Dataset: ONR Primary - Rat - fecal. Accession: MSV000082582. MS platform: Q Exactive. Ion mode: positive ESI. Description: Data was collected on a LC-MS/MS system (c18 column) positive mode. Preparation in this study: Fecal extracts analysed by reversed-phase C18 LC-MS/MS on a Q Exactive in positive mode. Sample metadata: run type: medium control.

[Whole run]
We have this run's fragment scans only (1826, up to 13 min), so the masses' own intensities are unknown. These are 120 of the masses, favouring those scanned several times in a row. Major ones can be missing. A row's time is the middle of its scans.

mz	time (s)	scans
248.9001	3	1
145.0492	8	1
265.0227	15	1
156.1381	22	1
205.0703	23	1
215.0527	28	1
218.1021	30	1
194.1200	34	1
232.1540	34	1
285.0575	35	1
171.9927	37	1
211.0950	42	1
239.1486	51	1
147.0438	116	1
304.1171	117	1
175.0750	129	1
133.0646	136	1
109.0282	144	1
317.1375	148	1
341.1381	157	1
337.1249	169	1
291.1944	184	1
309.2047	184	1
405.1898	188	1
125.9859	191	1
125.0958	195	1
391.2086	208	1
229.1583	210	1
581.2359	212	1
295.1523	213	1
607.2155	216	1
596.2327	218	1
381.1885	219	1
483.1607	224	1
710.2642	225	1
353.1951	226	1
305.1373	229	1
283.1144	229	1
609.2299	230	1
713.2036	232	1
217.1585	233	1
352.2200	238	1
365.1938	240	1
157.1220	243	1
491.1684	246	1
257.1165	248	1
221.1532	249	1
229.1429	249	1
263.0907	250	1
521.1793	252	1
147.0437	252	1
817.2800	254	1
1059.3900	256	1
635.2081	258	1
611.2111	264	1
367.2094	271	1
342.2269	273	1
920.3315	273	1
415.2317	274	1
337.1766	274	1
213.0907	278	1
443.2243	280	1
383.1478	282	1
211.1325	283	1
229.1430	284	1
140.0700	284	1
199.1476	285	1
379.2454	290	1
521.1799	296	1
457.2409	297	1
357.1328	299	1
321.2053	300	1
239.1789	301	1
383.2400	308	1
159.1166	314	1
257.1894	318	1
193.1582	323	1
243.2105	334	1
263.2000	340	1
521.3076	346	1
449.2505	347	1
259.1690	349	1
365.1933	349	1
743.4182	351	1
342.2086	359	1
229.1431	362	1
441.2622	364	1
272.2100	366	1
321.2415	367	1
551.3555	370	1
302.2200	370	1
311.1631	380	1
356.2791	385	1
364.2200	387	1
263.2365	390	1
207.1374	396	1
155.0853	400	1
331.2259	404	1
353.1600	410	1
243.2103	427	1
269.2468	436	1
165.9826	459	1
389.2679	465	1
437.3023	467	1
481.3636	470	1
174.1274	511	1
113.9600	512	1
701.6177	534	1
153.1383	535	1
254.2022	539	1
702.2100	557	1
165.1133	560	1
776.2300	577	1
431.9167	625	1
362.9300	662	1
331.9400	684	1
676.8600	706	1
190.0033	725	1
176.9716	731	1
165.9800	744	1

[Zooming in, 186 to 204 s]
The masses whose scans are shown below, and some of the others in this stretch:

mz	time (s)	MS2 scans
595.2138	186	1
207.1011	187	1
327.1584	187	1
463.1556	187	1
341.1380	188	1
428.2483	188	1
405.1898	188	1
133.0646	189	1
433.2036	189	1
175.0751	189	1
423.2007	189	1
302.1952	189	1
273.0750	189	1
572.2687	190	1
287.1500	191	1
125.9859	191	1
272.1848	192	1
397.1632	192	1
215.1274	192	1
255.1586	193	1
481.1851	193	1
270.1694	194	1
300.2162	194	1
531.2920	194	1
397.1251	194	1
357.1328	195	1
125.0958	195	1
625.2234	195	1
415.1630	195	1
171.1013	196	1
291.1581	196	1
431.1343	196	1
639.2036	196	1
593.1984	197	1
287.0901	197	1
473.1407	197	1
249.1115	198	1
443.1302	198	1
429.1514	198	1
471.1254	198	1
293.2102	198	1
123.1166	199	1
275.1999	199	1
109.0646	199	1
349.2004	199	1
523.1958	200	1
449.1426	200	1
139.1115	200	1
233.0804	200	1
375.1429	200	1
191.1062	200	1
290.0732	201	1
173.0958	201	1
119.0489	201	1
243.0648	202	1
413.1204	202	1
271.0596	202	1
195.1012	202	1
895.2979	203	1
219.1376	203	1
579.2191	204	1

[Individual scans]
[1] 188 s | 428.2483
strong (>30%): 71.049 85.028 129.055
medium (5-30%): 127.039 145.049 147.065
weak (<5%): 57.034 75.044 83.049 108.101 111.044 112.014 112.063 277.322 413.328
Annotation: C18H38NO10+; most likely C18H34O10 as [M+NH4]+. No structure assigned.
Assigned peaks:
- 147.065 = C6H11O4+
- 145.049 = C6H9O4+
- 129.055 = C6H9O3+
- 127.039 = C6H7O3+
- 111.044 = C6H7O2+
- 85.028 = C4H5O2+
- 75.044 = C3H7O2+
- 71.049 = C4H7O+
- 57.034 = C3H5O+
Candidates for C18H34O10 [M+NH4]+, with the chance of each:
- CCCCCCOC1OC(COC2OC(C)C(O)C(O)C2O)C(O)C(O)C1O (in silico) 0.06
- CCCCCCOC1OC(CO)C(O)C(O)C1OC1OC(C)C(O)C(O)C1O 0.04
- other 0.90

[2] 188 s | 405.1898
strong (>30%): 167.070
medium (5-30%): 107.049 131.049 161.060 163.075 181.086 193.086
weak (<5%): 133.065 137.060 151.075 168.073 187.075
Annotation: Ion formula C22H29O7+; adduct and structure open.
Assigned peaks:
- 193.086 = C11H13O3+
- 181.086 = C10H13O3+
- 167.070 = C9H11O3+
- 163.075 = C10H11O2+
- 161.060 = C10H9O2+
- 133.065 = C9H9O+
- 131.049 = C9H7O+
- 107.049 = C7H7O+

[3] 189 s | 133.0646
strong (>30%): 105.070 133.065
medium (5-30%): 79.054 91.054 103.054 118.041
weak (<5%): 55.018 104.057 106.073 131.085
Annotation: Ion formula C9H9O+; adduct and structure open.
Assigned peaks:
- 133.065 = precursor
- 105.070 = C8H9+ loss of CO
- 103.054 = C8H7+ loss of CH2O
- 91.054 = C7H7+ loss of C2H2O
- 79.054 = C6H7+ loss of C3H2O

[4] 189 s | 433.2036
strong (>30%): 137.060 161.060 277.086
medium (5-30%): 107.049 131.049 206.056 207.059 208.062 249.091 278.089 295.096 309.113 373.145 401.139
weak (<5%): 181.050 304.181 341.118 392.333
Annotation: Appears at about the same time as scan 1, and the two masses fit one molecule, C18H34O10, as [M+NH4]+ there and [M+Na]+ here. So this ion is probably C18H34NaO10+.
Assigned peaks:
- 181.050 = C9H9O4+
- 161.060 = C10H9O2+
- 137.060 = C8H9O2+
- 131.049 = C9H7O+
- 107.049 = C7H7O+

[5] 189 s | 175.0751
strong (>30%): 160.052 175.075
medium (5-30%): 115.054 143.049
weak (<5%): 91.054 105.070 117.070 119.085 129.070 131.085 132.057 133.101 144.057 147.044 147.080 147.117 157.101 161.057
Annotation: Ion formula C11H11O2+; adduct and structure open.
Assigned peaks:
- 175.075 = precursor
- 160.052 = C10H8O2+•
- 147.080 = C10H11O+ loss of CO
- 147.044 = C9H7O2+ loss of C2H4
- 144.057 = C10H8O+•
- 143.049 = C10H7O+ loss of CH4O
- 131.085 = C10H11+ loss of CO2
- 129.070 = C10H9+ loss of CH2O2
- 119.085 = C9H11+ loss of C2O2
- 117.070 = C9H9+ loss of C2H2O2
- 115.054 = C9H7+ loss of C2H4O2
- 105.070 = C8H9+ loss of C3H2O2
- 91.054 = C7H7+ loss of C4H4O2

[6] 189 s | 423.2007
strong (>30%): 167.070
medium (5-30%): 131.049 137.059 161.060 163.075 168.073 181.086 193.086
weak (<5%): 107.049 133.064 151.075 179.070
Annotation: Tentatively 5,5'-Dimethoxysecoisolariciresinol, COc1cc(CC(CO)C(CO)Cc2cc(OC)c(O)c(OC)c2)cc(OC)c1O (C22H30O8, [M+H]+).
Assigned peaks:
- 193.086 = C11H13O3+
- 181.086 = C10H13O3+
- 167.070 = C9H11O3+
- 163.075 = C10H11O2+
- 161.060 = C10H9O2+
- 151.075 = C9H11O2+
- 137.059 = C8H9O2+
- 131.049 = C9H7O+
- 107.049 = C7H7O+
Candidates for C22H30O8 [M+H]+, with the chance of each:
- 5,5'-Dimethoxysecoisolariciresinol, COc1cc(CC(CO)C(CO)Cc2cc(OC)c(O)c(OC)c2)cc(OC)c1O 0.56
- COc1cc(CC(O)C(O)CC(O)CCc2cc(OC)c(O)c(OC)c2)ccc1O 0.04
- other 0.40

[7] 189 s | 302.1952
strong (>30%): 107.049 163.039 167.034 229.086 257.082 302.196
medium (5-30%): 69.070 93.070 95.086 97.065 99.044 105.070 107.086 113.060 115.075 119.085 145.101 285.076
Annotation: By mass alone: 145.101 C11H13+, 119.085 C9H11+, 115.075 C6H11O2+, 113.060 C6H9O2+, 107.086 C8H11+, 105.070 C8H9+, 99.044 C5H7O2+, 97.065 C6H9O+, 95.086 C7H11+, 93.070 C7H9+, 69.070 C5H9+.

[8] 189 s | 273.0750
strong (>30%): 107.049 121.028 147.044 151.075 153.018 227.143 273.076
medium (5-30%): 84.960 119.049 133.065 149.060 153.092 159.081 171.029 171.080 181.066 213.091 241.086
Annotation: Ion formula C15H13O5+; adduct and structure open.
Assigned peaks:
- 273.076 = precursor
- 181.066 = C13H9O+ loss of C2H4O4
- 171.080 = C12H11O+ loss of C3H2O4
- 171.029 = C7H7O5+ loss of C8H6
- 159.081 = C11H11O+ loss of C4H2O4
- 153.018 = C7H5O4+ loss of C8H8O
- 149.060 = C9H9O2+ loss of C6H4O3
- 147.044 = C9H7O2+ loss of C6H6O3
- 133.065 = C9H9O+ loss of C6H4O4
- 121.028 = C7H5O2+ loss of C8H8O3
- 119.049 = C8H7O+ loss of C7H6O4
- 107.049 = C7H7O+ loss of C8H6O4

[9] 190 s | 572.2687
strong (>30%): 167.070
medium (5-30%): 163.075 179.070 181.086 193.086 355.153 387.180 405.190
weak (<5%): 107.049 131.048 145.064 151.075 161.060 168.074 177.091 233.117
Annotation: Tentatively Ssioriside, COc1cc(CC(CO)C(COC2OCC(O)C(O)C2O)Cc2cc(OC)c(O)c(OC)c2)cc(OC)c1O or a related isomer (C27H38O12, [M+NH4]+). Likely class: Lignan glycosides.
Assigned peaks:
- 405.190 = C22H29O7+ loss of C5H13NO5
- 233.117 = C14H17O3+
- 193.086 = C11H13O3+
- 181.086 = C10H13O3+
- 179.070 = C10H11O3+
- 167.070 = C9H11O3+
- 163.075 = C10H11O2+
- 161.060 = C10H9O2+
- 107.049 = C7H7O+

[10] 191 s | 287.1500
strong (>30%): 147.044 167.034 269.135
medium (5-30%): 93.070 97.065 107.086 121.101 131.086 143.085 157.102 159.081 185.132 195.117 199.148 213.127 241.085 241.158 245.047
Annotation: By mass alone: 143.085 C11H11+, 131.086 C10H11+, 121.101 C9H13+, 107.086 C8H11+, 97.065 C6H9O+, 93.070 C7H9+.

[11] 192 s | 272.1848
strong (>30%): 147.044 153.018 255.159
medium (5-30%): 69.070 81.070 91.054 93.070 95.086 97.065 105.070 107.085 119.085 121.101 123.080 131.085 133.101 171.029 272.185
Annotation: Best ion formula, uncertain: C14H26NO4+.
Assigned peaks:
- 272.185 = precursor
- 255.159 = C14H23O4+ loss of NH3
- 147.044 = C9H7O2+
- 133.101 = C10H13+
- 131.085 = C10H11+
- 123.080 = C8H11O+ loss of C6H15NO3
- 121.101 = C9H13+ loss of C5H13NO4
- 119.085 = C9H11+
- 107.085 = C8H11+ loss of C6H15NO4
- 105.070 = C8H9+
- 97.065 = C6H9O+ loss of C8H17NO3
- 95.086 = C7H11+ loss of C7H15NO4
- 93.070 = C7H9+ loss of C7H17NO4
- 91.054 = C7H7+
- 81.070 = C6H9+ loss of C8H17NO4
- 69.070 = C5H9+

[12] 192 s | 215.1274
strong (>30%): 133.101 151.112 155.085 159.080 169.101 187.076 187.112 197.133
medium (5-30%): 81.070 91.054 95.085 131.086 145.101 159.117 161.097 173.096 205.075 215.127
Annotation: Best ion formula, uncertain: C11H19O4+.

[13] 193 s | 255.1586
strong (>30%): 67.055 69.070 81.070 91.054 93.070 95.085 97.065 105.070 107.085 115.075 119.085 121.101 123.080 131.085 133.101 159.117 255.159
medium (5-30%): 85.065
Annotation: Ion formula C14H23O4+; adduct and structure open.
Assigned peaks:
- 255.159 = precursor
- 159.117 = C12H15+
- 133.101 = C10H13+ loss of C4H10O4
- 131.085 = C10H11+
- 123.080 = C8H11O+ loss of C6H12O3
- 121.101 = C9H13+ loss of C5H10O4
- 119.085 = C9H11+ loss of C5H12O4
- 115.075 = C6H11O2+ loss of C8H12O2
- 107.085 = C8H11+ loss of C6H12O4
- 105.070 = C8H9+ loss of C6H14O4
- 97.065 = C6H9O+ loss of C8H14O3
- 95.085 = C7H11+ loss of C7H12O4
- 93.070 = C7H9+ loss of C7H14O4
- 91.054 = C7H7+ loss of C7H16O4
- 85.065 = C5H9O+ loss of C9H14O3
- 81.070 = C6H9+ loss of C8H14O4
- 69.070 = C5H9+ loss of C9H14O4
- 67.055 = C5H7+ loss of C9H16O4

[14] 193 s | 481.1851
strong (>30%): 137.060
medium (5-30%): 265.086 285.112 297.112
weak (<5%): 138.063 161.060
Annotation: Best ion formula, uncertain: C27H29O8+.
Assigned peaks:
- 297.112 = C18H17O4+ loss of C9H12O4
- 285.112 = C17H17O4+ loss of C10H12O4
- 265.086 = C17H13O3+
- 137.060 = C8H9O2+

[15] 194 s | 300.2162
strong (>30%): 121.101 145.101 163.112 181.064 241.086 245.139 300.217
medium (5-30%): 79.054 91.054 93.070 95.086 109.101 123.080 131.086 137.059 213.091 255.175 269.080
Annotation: By mass alone: 123.080 C8H11O+, 121.101 C9H13+, 109.101 C8H13+, 95.086 C7H11+, 93.070 C7H9+, 91.054 C7H7+, 79.054 C6H7+.

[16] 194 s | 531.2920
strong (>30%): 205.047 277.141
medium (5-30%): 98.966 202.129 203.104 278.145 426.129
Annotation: Best ion formula, uncertain: C28H44NaO8+.
Assigned peaks:
- 277.141 = C14H22NaO4+
- 205.047 = C9H10NaO4+
- 203.104 = C11H16NaO2+

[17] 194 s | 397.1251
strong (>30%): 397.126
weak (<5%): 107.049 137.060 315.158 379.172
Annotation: C20H22NaO7+; most likely C20H22O7 as [M+Na]+. No structure assigned.
Assigned peaks:
- 397.126 = precursor
- 137.060 = C8H9O2+
- 107.049 = C7H7O+

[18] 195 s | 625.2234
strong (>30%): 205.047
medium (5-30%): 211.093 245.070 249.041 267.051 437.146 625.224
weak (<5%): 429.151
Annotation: Best ion formula, uncertain: C31H38NaO12+.
Assigned peaks:
- 625.224 = precursor
- 429.151 = C21H26NaO8+ loss of C10H12O4
- 211.093 = C9H16NaO4+
- 205.047 = C9H10NaO4+

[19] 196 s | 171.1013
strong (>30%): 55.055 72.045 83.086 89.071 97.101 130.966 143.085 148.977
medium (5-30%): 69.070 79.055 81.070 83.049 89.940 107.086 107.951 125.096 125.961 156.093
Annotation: Ion formula C9H15O3+; adduct and structure open. A better scan would help confirm this.

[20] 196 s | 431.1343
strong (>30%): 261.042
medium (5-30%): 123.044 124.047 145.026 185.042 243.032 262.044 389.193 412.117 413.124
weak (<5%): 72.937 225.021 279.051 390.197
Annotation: Best ion formula, uncertain: C22H23O9+. Another ion of the same compound would help confirm this.

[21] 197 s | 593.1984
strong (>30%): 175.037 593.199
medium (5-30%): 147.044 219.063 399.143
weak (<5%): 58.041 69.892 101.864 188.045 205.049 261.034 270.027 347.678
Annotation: C30H34NaO11+; most likely C30H34O11 as [M+Na]+. No structure assigned.
Assigned peaks:
- 593.199 = precursor
- 399.143 = C22H23O7+ loss of C8H11NaO4
- 219.063 = C10H12NaO4+
- 205.049 = C11H9O4+
- 175.037 = C8H8NaO3+
- 147.044 = C9H7O2+

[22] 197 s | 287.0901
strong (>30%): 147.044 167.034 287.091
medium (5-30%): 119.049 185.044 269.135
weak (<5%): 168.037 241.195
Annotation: [M+H]+, C16H14O5, c12cc(OC)cc(O)c1C(=O)CC(c1ccc(O)cc1)O2, Sakuranetin [level 2].
Assigned peaks:
- 287.091 = precursor
- 167.034 = C8H7O4+ loss of C8H8O
- 147.044 = C9H7O2+ loss of C7H8O3
- 119.049 = C8H7O+ loss of C8H8O4

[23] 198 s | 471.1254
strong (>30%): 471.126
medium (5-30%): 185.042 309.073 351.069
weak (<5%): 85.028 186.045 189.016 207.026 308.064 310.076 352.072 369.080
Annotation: Tentatively Sakuranin, COc1cc2c(c(OC3OC(CO)C(O)C(O)C3O)c1)C(=O)CC(c1ccc(O)cc1)O2 or a related isomer (C22H24O10, [M+Na]+).
Assigned peaks:
- 471.126 = precursor
- 351.069 = C14H16NaO9+ loss of C8H8O
- 309.073 = C16H14NaO5+ loss of C6H10O5
- 207.026 = C8H8NaO5+
- 189.016 = C8H6NaO4+
- 185.042 = C6H10NaO5+
- 85.028 = C4H5O2+

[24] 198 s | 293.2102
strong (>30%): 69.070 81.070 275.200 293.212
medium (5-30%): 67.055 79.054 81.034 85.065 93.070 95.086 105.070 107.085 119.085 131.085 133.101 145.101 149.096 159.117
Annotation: C18H29O3+; most likely C18H28O3 as [M+H]+. No structure assigned.
Assigned peaks:
- 293.212 = precursor
- 275.200 = C18H27O2+ loss of H2O
- 159.117 = C12H15+ loss of C6H14O3
- 149.096 = C10H13O+ loss of C8H16O2
- 145.101 = C11H13+ loss of C7H16O3
- 133.101 = C10H13+ loss of C8H16O3
- 131.085 = C10H11+ loss of C8H18O3
- 119.085 = C9H11+ loss of C9H18O3
- 107.085 = C8H11+ loss of C10H18O3
- 105.070 = C8H9+ loss of C10H20O3
- 95.086 = C7H11+ loss of C11H18O3
- 93.070 = C7H9+
- 85.065 = C5H9O+
- 81.070 = C6H9+
- 81.034 = C5H5O+
- 79.054 = C6H7+
- 69.070 = C5H9+
- 67.055 = C5H7+

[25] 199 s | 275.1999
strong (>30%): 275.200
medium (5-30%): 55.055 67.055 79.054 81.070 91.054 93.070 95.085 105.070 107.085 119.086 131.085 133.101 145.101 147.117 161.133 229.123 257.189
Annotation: Ion formula C18H27O2+; adduct and structure open. Likely class: Fatty Acyls.
Assigned peaks:
- 275.200 = precursor
- 257.189 = C18H25O+ loss of H2O
- 161.133 = C12H17+ loss of C6H10O2
- 147.117 = C11H15+ loss of C7H12O2
- 145.101 = C11H13+ loss of C7H14O2
- 133.101 = C10H13+ loss of C8H14O2
- 131.085 = C10H11+ loss of C8H16O2
- 119.086 = C9H11+ loss of C9H16O2
- 107.085 = C8H11+ loss of C10H16O2
- 105.070 = C8H9+ loss of C10H18O2
- 95.085 = C7H11+ loss of C11H16O2
- 93.070 = C7H9+ loss of C11H18O2
- 91.054 = C7H7+ loss of C11H20O2
- 81.070 = C6H9+ loss of C12H18O2
- 79.054 = C6H7+ loss of C12H20O2
- 67.055 = C5H7+
- 55.055 = C4H7+

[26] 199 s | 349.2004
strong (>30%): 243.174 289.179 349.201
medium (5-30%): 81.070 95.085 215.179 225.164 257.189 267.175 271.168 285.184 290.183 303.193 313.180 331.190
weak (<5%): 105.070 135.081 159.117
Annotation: Ion formula C20H29O5+; adduct and structure open.
Assigned peaks:
- 349.201 = precursor
- 331.190 = C20H27O4+ loss of H2O
- 313.180 = C20H25O3+ loss of 2 H2O
- 289.179 = C18H25O3+ loss of C2H4O2
- 285.184 = C19H25O2+ loss of CH2O2 + H2O
- 271.168 = C18H23O2+ loss of C2H6O3
- 267.175 = C19H23O+
- 257.189 = C18H25O+ loss of C2H4O4
- 243.174 = C17H23O+ loss of C3H6O4
- 225.164 = C17H21+ loss of C3H8O5
- 215.179 = C16H23+ loss of C4H6O5
- 159.117 = C12H15+ loss of C8H14O5
- 135.081 = C9H11O+
- 105.070 = C8H9+
- 95.085 = C7H11+
- 81.070 = C6H9+

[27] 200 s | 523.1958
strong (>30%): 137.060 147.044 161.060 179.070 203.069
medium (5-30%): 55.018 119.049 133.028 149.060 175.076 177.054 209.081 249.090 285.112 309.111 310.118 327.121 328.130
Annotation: Ion formula C29H31O9+; adduct and structure open. A better scan would help confirm this.
Assigned peaks:
- 328.130 = C19H20O5+•
- 285.112 = C17H17O4+
- 249.090 = C17H13O2+
- 209.081 = C11H13O4+
- 203.069 = C12H11O3+
- 179.070 = C10H11O3+
- 177.054 = C10H9O3+
- 175.076 = C11H11O2+
- 161.060 = C10H9O2+
- 149.060 = C9H9O2+
- 147.044 = C9H7O2+
- 137.060 = C8H9O2+
- 133.028 = C8H5O2+
- 119.049 = C8H7O+
- 55.018 = C3H3O+

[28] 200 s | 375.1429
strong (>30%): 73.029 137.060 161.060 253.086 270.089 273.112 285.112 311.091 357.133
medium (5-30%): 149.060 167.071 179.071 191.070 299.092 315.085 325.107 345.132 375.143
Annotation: Tentatively COc1cc(C2Oc3c(OC)cc(C(=O)CCO)cc3C2CO)ccc1O or a related isomer (C20H22O7, [M+H]+).
Assigned peaks:
- 375.143 = precursor
- 357.133 = C20H21O6+ loss of H2O
- 345.132 = C19H21O6+ loss of CH2O
- 325.107 = C19H17O5+
- 315.085 = C17H15O6+ loss of C3H8O
- 311.091 = C18H15O5+
- 299.092 = C17H15O5+ loss of C3H8O2
- 285.112 = C17H17O4+ loss of C3H6O3
- 273.112 = C16H17O4+ loss of C4H6O3
- 270.089 = C16H14O4+•
- 253.086 = C16H13O3+ loss of C4H10O4
- 191.070 = C11H11O3+ loss of C9H12O4
- 179.071 = C10H11O3+ loss of C10H12O4
- 167.071 = C9H11O3+
- 161.060 = C10H9O2+
- 149.060 = C9H9O2+
- 137.060 = C8H9O2+
- 73.029 = C3H5O2+
Candidates for C20H22O7 [M+H]+, with the chance of each:
- COc1cc(C2Oc3c(OC)cc(C(=O)CCO)cc3C2CO)ccc1O 0.36
- other 0.64

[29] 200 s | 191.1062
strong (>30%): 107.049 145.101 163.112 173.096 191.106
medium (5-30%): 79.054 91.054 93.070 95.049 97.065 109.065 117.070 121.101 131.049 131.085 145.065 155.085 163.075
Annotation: Ion formula C12H15O2+; adduct and structure open. Possibly formed in the source.
Assigned peaks:
- 191.106 = precursor
- 173.096 = C12H13O+ loss of H2O
- 163.112 = C11H15O+ loss of CO
- 163.075 = C10H11O2+ loss of C2H4
- 155.085 = C12H11+ loss of 2 H2O
- 145.101 = C11H13+ loss of CH2O2
- 145.065 = C10H9O+ loss of C2H6O
- 131.085 = C10H11+ loss of C2H4O2
- 131.049 = C9H7O+ loss of C3H8O
- 121.101 = C9H13+ loss of C3H2O2
- 117.070 = C9H9+ loss of C3H6O2
- 109.065 = C7H9O+ loss of C5H6O
- 107.049 = C7H7O+ loss of C5H8O
- 97.065 = C6H9O+ loss of C6H6O
- 95.049 = C6H7O+ loss of C6H8O
- 93.070 = C7H9+ loss of C5H6O2
- 91.054 = C7H7+ loss of C5H8O2
- 79.054 = C6H7+ loss of C6H8O2

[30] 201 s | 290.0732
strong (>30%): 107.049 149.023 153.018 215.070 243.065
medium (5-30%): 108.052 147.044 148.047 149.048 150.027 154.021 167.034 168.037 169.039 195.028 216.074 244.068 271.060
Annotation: Best ion formula, uncertain: C15H13O6+. What was isolated is the M+1 isotope of that ion.

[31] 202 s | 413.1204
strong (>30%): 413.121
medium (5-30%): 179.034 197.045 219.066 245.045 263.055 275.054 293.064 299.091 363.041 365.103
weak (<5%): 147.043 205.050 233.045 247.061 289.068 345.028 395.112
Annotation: Losses from the precursor: H2O to 395.112.

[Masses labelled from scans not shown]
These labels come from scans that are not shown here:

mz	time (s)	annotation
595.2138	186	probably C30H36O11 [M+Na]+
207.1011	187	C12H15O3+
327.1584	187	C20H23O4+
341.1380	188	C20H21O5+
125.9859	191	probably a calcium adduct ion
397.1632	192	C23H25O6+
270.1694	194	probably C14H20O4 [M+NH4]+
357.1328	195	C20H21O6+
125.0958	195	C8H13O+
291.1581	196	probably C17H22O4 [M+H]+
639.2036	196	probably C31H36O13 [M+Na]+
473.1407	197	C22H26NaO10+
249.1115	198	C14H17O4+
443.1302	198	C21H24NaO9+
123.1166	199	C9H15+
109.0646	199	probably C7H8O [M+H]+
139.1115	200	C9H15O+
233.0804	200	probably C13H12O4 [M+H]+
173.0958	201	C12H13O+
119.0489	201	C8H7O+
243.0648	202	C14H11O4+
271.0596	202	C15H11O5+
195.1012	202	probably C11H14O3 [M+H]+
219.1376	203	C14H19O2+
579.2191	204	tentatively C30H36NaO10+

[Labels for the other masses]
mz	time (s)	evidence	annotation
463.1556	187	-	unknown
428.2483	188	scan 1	probably C18H34O10 [M+NH4]+
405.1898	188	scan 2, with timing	probably [M+H-H2O]+ of the molecule that gives 423.2007 (tentatively 5,5'-Dimethoxysecoisolariciresinol)
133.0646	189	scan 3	C9H9O+
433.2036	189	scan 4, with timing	probably [M+Na]+ of the molecule that gives 428.2483 (C18H34O10)
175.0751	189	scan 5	C11H11O2+
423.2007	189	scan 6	tentatively 5,5'-Dimethoxysecoisolariciresinol, C22H30O8 [M+H]+
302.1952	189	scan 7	unknown
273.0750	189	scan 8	C15H13O5+
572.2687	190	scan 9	tentatively Ssioriside or an isomer, C27H38O12 [M+NH4]+
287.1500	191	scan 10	unknown
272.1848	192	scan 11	tentatively C14H26NO4+
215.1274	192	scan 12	tentatively C11H19O4+
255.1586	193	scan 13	C14H23O4+
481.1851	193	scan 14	tentatively C27H29O8+
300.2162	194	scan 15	unknown
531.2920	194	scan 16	tentatively C28H44NaO8+
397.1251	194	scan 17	probably C20H22O7 [M+Na]+
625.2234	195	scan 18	tentatively C31H38NaO12+
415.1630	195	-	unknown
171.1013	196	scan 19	probably C9H15O3+
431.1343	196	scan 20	tentatively C22H23O9+
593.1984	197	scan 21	probably C30H34O11 [M+Na]+
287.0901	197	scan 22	putatively Sakuranetin, C16H14O5 [M+H]+
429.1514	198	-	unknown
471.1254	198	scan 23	tentatively Sakuranin or an isomer, C22H24O10 [M+Na]+
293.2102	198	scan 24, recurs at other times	probably C18H28O3 [M+H]+ (perhaps background, or a peak's tail)
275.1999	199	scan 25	C18H27O2+
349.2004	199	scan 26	C20H29O5+
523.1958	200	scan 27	probably C29H31O9+
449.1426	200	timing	probably [M+H]+ of the molecule that gives 471.1254 (tentatively Sakuranin or an isomer)
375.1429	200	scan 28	tentatively COc1cc(C2Oc3c(OC)cc(C(=O)CCO)cc3C2CO)ccc1O or an isomer, C20H22O7 [M+H]+
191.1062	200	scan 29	C12H15O2+
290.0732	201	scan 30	perhaps an isotope peak of C15H13O6+
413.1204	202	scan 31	unknown
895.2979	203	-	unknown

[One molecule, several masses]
- At 188 s, 2 masses probably come from one molecule, C18H34O10: 428.2483 [M+NH4]+ and 433.2036 [M+Na]+.
- At 189 s, 2 masses probably come from one molecule, tentatively 5,5'-Dimethoxysecoisolariciresinol (C22H30O8): 423.2007 [M+H]+ and 405.1898 [M+H-H2O]+.
- At 198 s, 2 masses probably come from one molecule, tentatively Sakuranin or an isomer (C22H24O10): 471.1254 [M+Na]+ and 449.1426 [M+H]+.